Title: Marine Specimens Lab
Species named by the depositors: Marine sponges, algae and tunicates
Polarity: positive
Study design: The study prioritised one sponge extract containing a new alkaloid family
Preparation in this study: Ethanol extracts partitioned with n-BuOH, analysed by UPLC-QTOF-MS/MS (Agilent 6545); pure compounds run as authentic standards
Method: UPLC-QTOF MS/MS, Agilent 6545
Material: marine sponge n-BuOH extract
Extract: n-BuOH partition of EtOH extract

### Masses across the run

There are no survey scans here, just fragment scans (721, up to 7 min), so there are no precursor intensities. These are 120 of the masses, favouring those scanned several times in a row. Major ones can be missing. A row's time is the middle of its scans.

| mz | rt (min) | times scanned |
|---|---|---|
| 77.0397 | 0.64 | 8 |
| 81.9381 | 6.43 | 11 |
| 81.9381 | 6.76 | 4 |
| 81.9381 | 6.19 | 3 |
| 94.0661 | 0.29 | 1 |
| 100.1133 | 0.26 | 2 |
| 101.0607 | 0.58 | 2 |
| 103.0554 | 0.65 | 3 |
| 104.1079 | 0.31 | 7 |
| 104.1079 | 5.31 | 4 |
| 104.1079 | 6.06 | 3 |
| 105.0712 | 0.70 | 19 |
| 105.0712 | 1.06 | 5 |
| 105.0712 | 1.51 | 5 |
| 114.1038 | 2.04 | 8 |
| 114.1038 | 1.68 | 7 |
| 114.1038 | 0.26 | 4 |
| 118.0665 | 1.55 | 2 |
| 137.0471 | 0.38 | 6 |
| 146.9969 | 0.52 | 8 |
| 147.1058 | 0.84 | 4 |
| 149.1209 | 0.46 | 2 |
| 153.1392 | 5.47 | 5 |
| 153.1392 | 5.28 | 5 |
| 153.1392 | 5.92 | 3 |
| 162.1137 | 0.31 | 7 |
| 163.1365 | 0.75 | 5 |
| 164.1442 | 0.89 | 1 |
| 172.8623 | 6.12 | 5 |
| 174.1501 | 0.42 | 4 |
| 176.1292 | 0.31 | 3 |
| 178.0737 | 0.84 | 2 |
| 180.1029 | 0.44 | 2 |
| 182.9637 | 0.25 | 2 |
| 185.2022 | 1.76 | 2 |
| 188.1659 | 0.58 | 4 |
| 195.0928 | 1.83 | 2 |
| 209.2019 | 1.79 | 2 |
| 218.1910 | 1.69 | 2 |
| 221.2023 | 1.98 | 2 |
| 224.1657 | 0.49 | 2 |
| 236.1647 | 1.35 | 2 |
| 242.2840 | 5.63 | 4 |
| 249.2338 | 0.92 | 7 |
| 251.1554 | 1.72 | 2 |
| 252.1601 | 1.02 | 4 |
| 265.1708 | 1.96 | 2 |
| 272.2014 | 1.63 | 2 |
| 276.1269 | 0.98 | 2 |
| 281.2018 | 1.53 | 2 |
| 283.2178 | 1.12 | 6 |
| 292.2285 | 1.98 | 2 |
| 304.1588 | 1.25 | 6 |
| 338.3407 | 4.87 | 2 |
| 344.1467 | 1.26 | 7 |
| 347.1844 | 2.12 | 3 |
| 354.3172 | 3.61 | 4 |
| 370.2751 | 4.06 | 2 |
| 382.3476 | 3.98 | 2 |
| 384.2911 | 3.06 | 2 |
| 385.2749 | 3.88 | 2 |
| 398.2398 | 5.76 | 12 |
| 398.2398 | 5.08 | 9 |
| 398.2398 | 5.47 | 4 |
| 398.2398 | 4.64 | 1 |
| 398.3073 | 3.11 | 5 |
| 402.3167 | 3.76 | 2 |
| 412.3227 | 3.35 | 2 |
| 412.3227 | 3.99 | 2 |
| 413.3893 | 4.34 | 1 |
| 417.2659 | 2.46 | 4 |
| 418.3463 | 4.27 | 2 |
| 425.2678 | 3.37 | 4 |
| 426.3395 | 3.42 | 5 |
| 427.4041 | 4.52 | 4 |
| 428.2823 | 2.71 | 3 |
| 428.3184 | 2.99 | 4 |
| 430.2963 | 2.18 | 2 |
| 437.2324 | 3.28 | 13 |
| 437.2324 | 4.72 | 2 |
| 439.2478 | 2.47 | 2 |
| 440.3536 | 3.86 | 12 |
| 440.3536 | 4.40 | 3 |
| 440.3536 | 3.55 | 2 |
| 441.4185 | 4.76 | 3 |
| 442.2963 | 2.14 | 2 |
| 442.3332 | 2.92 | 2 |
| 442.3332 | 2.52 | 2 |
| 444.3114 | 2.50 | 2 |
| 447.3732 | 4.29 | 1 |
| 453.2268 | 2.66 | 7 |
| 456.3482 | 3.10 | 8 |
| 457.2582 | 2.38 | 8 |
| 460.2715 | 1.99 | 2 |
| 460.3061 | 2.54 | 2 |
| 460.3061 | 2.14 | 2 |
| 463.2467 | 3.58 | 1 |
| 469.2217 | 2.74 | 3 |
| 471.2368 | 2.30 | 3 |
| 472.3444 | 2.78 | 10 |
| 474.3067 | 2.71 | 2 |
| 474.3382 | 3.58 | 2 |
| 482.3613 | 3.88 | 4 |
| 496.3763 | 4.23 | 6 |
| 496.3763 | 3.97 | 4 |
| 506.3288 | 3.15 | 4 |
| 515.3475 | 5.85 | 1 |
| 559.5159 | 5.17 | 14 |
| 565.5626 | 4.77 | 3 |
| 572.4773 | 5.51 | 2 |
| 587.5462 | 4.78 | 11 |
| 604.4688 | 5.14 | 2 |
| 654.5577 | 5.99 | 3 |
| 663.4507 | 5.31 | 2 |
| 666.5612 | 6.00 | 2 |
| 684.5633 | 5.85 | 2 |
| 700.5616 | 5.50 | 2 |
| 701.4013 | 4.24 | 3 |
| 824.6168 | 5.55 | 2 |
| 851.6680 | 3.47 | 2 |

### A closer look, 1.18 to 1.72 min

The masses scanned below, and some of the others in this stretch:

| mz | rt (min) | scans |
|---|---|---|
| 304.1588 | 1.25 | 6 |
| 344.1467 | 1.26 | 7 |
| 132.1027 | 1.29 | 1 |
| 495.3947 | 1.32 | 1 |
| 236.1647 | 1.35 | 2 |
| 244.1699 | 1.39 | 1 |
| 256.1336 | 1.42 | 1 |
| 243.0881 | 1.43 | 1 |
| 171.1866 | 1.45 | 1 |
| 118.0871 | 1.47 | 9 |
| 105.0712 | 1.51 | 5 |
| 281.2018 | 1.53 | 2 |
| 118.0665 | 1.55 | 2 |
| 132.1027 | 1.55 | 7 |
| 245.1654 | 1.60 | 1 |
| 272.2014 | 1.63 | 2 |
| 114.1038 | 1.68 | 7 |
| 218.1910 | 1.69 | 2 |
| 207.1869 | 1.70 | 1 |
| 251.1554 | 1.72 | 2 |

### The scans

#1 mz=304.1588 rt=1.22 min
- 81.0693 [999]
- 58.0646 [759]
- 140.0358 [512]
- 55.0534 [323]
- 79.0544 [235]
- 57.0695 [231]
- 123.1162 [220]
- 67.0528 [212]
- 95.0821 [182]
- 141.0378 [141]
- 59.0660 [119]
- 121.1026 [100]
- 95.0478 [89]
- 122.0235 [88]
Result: Low-mass fragments fit 79.0544 C6H7+, 58.0646 C3H8N+, 57.0695 C4H9+, 55.0534 C4H7+.

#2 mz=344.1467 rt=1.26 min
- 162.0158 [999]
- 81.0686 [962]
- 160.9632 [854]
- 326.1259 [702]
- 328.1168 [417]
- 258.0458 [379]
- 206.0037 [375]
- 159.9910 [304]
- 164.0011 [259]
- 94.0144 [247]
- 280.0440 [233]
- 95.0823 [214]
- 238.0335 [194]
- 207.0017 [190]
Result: No annotation.

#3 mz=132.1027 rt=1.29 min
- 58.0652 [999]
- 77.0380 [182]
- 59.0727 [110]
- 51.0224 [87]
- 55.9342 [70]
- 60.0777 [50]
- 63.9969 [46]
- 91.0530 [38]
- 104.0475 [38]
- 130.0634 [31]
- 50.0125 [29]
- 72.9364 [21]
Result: Composition C6H14NO2+; not identified further. Confidence 1.00. Class: Carboxylic acids and derivatives.
Annotated peaks: 58.0652 = C3H8N+ (C3H6O2 lost); 51.0224 = C4H3+

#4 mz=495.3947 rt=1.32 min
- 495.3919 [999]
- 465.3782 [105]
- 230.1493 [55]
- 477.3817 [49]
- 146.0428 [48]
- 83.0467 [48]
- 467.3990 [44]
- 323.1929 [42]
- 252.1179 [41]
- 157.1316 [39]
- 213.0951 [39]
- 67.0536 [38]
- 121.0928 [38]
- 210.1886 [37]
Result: Losses from the precursor: CO to 467.3990.

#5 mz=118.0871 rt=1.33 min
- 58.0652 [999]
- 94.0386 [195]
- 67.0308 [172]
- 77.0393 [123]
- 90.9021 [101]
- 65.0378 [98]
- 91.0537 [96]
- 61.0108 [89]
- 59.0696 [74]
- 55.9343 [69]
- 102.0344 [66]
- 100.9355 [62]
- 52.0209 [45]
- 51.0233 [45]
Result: Losses from the precursor: C2H4O2 to 58.0652. Low-mass fragments fit 58.0652 C3H8N+.

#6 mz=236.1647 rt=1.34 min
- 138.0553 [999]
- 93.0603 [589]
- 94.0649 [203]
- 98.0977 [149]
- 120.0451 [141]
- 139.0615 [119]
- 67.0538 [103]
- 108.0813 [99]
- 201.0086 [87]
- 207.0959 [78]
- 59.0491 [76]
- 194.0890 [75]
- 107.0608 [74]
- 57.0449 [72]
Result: C14H22NO2+; most likely C14H21NO2 as [M+H]+. No structure assigned. Confidence 0.77.
Ranked candidates for C14H21NO2 [M+H]+: heptyl 4-aminobenzoate, CCCCCCCOC(=O)c1ccc(N)cc1 22%; 5-methylhexyl 4-aminobenzoate, CC(C)CCCCOC(=O)c1ccc(N)cc1 4%; ethyl 4-(pentan-3-ylamino)benzoate, CCOC(=O)c1ccc(NC(CC)CC)cc1 3%; something else 71%
Annotated peaks: 138.0553 = C7H8NO2+ (C7H14 lost); 120.0451 = C7H6NO+; 108.0813 = C7H10N+; 98.0977 = C6H12N+; 67.0538 = C5H7+; 59.0491 = C3H7O+

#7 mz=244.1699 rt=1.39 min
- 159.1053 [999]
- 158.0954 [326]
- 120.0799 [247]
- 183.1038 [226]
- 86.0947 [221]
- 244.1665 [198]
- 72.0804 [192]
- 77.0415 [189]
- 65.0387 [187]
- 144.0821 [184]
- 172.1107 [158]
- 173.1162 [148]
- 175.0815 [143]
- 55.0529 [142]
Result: Tentative composition C16H22NO+. Confidence 0.53.
Annotated peaks: 244.1665 = C16H22NO+ precursor; 172.1107 = C12H14N+ (C4H8O lost); 158.0954 = C11H12N+ (C5H10O lost); 144.0821 = C10H10N+; 120.0799 = C8H10N+; 72.0804 = C4H10N+; 65.0387 = C5H5+; 55.0529 = C4H7+

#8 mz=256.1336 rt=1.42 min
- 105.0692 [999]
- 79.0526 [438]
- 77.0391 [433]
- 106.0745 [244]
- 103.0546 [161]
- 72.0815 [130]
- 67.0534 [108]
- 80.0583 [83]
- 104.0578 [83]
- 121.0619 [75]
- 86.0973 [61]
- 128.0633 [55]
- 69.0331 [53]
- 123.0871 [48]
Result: Tentative composition C16H18NO2+. Confidence 0.57.
Annotated peaks: 105.0692 = C8H9+; 103.0546 = C8H7+; 86.0973 = C5H12N+; 79.0526 = C6H7+; 77.0391 = C6H5+; 72.0815 = C4H10N+; 69.0331 = C4H5O+; 67.0534 = C5H7+

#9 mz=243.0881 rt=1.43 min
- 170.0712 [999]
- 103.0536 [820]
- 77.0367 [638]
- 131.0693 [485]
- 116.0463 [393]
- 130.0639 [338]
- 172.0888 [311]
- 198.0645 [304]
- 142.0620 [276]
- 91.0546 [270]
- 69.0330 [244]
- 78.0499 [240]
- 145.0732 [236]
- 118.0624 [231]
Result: Tentatively lumichrome, Cc1cc2nc3[nH]c(=O)[nH]c(=O)c3nc2cc1C (C12H10N4O2, [M+H]+).

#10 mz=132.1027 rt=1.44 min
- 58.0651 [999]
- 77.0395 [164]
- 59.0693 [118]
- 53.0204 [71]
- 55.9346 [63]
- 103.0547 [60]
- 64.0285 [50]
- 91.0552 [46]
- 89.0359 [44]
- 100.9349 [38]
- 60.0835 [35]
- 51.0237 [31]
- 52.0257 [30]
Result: Composition C6H14NO2+; not identified further. A better scan would help confirm this. Confidence 0.93.
Ranked candidates: Alanine betaine, CC(C(=O)[O-])[N+](C)(C)C as [M+H]+ 27%; (2-methoxy-2-oxoethyl)-trimethylazanium, COC(=O)C[N+](C)(C)C as [M]+ 5%; Beta-alanine betaine, C[N+](C)(C)CCC(=O)[O-] as [M+H]+ 3%; (3-hydroxy-2-oxopropyl)-trimethylazanium, C[N+](C)(C)CC(=O)CO as [M]+ 3%; something else 62%
Annotated peaks: 58.0651 = C3H8N+ (C3H6O2 lost)

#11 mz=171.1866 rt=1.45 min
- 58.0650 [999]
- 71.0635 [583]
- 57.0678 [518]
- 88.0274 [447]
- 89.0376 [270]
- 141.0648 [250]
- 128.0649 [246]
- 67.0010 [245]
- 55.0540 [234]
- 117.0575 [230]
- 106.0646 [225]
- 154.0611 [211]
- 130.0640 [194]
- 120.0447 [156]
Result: Low-mass fragments fit 58.0650 C3H8N+, 55.0540 C4H7+.

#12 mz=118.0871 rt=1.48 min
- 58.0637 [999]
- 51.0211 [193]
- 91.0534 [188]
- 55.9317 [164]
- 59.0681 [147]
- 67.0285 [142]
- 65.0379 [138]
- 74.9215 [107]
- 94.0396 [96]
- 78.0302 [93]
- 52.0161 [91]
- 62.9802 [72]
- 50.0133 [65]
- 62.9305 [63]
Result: Not annotated.

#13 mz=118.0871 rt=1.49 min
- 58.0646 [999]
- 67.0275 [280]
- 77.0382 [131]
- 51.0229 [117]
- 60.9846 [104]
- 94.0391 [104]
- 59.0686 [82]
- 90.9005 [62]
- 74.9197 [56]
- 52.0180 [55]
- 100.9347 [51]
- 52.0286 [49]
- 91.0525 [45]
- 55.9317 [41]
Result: Low-mass fragments fit 58.0646 C3H8N+.

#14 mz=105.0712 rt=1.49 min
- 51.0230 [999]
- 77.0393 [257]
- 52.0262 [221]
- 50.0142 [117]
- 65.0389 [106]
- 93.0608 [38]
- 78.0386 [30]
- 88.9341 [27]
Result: Losses from the precursor: C2H4 to 77.0393. Low-mass fragments fit 77.0393 C6H5+, 65.0389 C5H5+, 51.0230 C4H3+.

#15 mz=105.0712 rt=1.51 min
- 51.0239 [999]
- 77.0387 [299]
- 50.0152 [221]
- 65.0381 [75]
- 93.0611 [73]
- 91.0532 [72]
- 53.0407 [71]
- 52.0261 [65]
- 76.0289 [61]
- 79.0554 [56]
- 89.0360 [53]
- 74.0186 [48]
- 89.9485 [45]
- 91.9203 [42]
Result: Low-mass fragments fit 79.0554 C6H7+, 77.0387 C6H5+, 51.0239 C4H3+.

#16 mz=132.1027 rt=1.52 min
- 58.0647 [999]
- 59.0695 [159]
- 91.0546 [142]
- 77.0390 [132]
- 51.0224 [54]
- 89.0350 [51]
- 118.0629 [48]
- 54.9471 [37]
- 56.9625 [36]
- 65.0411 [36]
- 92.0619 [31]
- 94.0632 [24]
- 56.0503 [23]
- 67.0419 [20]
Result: Composition C6H14NO2+; not identified further. A better scan would help confirm this. Confidence 0.95.
Ranked candidates: Alanine betaine, CC(C(=O)[O-])[N+](C)(C)C as [M+H]+ 30%; (2-methoxy-2-oxoethyl)-trimethylazanium, COC(=O)C[N+](C)(C)C as [M]+ 6%; Beta-alanine betaine, C[N+](C)(C)CCC(=O)[O-] as [M+H]+ 4%; (3-hydroxy-2-oxopropyl)-trimethylazanium, C[N+](C)(C)CC(=O)CO as [M]+ 3%; something else 57%
Annotated peaks: 58.0647 = C3H8N+ (C3H6O2 lost); 51.0224 = C4H3+

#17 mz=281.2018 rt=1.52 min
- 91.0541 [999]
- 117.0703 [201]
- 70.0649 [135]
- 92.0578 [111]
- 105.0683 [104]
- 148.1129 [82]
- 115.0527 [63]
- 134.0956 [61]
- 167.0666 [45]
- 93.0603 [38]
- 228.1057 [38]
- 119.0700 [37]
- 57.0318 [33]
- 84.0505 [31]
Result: Tentative composition C19H25N2+. Confidence 0.57.
Annotated peaks: 148.1129 = C10H14N+; 134.0956 = C9H12N+; 117.0703 = C9H9+; 115.0527 = C9H7+; 105.0683 = C8H9+; 91.0541 = C7H7+; 70.0649 = C4H8N+

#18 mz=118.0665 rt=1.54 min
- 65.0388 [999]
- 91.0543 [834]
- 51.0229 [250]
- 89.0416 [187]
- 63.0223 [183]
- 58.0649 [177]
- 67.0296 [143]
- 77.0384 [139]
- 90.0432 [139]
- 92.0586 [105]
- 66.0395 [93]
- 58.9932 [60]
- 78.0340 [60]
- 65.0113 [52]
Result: Low-mass fragments fit 91.0543 C7H7+, 78.0340 C5H4N+, 77.0384 C6H5+, 65.0388 C5H5+, 58.0649 C3H8N+, 51.0229 C4H3+. Commonly read as 91.0543 (benzyl or tropylium), though other structures fit.

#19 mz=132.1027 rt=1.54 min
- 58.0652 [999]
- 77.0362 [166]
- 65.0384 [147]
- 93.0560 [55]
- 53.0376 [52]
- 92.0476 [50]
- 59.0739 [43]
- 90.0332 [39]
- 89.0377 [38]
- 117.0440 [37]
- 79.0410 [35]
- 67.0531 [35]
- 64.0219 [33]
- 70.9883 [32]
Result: Composition C6H14NO2+; not identified further. Confidence 1.00.
Ranked candidates: (3-hydroxy-2-oxopropyl)-trimethylazanium, C[N+](C)(C)CC(=O)CO as [M]+ 5%; Alanine betaine, CC(C(=O)[O-])[N+](C)(C)C as [M]+ 5%; (2-methoxy-2-oxoethyl)-trimethylazanium, COC(=O)C[N+](C)(C)C as [M]+ 3%; something else 87%
Annotated peaks: 65.0384 = C5H5+; 58.0652 = C3H8N+ (C3H6O2 lost); 53.0376 = C4H5+

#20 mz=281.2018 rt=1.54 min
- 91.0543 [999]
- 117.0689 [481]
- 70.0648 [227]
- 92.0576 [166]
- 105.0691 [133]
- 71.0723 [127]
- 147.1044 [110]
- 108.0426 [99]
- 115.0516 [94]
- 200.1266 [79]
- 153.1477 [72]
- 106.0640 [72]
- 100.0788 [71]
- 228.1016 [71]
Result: Low-mass fragments fit 91.0543 C7H7+, 70.0648 C4H8N+. Commonly read as 91.0543 (benzyl or tropylium), 70.0648 (proline immonium), though other structures fit. Tentative formulas, best first: C19H25N2+, score 0.45.

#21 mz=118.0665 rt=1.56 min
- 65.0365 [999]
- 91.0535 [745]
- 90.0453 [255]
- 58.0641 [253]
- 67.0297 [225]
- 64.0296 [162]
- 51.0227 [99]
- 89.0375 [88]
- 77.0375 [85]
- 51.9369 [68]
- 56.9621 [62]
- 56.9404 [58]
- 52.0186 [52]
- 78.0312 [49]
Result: Low-mass fragments fit 58.0641 C3H8N+, 52.0186 C3H2N+.

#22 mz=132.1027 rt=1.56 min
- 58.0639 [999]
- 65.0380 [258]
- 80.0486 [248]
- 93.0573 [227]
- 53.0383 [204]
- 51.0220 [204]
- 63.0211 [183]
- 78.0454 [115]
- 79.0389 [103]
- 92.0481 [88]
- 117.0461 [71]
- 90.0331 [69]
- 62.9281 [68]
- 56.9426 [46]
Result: Composition C6H14NO2+; not identified further. A better scan would help confirm this. Confidence 0.91.
Annotated peaks: 80.0486 = C5H6N+; 65.0380 = C5H5+; 58.0639 = C3H8N+ (C3H6O2 lost); 53.0383 = C4H5+; 51.0220 = C4H3+

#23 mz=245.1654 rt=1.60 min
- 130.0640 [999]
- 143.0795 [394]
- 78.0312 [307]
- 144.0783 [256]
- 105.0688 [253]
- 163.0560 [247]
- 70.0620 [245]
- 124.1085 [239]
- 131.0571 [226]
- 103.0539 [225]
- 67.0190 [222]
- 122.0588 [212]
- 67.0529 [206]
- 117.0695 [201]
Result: Low-mass fragments fit 67.0190 C4H3O+.

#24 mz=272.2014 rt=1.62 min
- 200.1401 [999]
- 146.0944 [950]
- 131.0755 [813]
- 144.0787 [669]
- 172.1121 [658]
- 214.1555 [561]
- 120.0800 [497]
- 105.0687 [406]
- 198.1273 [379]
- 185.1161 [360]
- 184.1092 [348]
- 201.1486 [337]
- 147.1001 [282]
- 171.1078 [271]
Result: Tentative composition C18H26NO+. A better scan would help confirm this. Much of the strong signal is not assigned to this ion.

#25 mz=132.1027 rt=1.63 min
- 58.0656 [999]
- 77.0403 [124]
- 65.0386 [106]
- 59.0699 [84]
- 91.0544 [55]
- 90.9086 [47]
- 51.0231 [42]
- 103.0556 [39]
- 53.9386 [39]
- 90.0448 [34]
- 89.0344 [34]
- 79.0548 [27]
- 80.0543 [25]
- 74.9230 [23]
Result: Tentative composition C6H14NO2+. A better scan would help confirm this. Confidence 0.88.
Annotated peaks: 65.0386 = C5H5+; 58.0656 = C3H8N+ (C3H6O2 lost); 51.0231 = C4H3+

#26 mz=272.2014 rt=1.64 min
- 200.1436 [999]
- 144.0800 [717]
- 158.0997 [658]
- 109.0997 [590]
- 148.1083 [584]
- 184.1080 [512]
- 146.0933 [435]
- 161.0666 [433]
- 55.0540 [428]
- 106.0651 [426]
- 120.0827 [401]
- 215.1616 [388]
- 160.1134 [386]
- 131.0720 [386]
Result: Tentative composition C18H26NO+. Much of the strong signal is not assigned to this ion.

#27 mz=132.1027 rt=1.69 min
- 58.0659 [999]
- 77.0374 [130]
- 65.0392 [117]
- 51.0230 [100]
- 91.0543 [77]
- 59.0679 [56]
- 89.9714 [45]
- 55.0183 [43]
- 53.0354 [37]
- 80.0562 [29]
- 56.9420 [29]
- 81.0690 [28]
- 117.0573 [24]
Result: Composition C6H14NO2+; not identified further. A better scan would help confirm this. Confidence 0.93.
Annotated peaks: 65.0392 = C5H5+; 58.0659 = C3H8N+ (C3H6O2 lost); 55.0183 = C3H3O+; 51.0230 = C4H3+

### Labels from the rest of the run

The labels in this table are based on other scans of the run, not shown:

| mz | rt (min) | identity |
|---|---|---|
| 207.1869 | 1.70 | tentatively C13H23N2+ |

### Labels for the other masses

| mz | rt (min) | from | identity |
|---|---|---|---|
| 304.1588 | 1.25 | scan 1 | unassigned |
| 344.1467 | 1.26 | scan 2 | unassigned |
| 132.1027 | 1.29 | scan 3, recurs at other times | C6H14NO2+ (perhaps background, or a peak's tail) |
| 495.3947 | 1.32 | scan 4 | unassigned |
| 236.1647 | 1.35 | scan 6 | probably C14H21NO2 [M+H]+ |
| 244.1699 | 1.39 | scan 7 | tentatively C16H22NO+ |
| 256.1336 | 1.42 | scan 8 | tentatively C16H18NO2+ |
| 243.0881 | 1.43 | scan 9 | tentatively lumichrome, C12H10N4O2 [M+H]+ |
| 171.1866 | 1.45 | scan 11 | unassigned |
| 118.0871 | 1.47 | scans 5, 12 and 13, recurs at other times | unassigned (perhaps background, or a peak's tail) |
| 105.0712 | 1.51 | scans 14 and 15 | unassigned |
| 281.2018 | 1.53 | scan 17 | tentatively C19H25N2+ |
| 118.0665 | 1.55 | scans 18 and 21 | unassigned |
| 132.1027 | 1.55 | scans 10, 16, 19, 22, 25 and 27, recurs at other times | probably C6H14NO2+ (perhaps background, or a peak's tail) |
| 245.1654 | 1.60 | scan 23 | unassigned |
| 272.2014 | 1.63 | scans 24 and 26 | tentatively C18H26NO+ (the spectrum may be mixed) |
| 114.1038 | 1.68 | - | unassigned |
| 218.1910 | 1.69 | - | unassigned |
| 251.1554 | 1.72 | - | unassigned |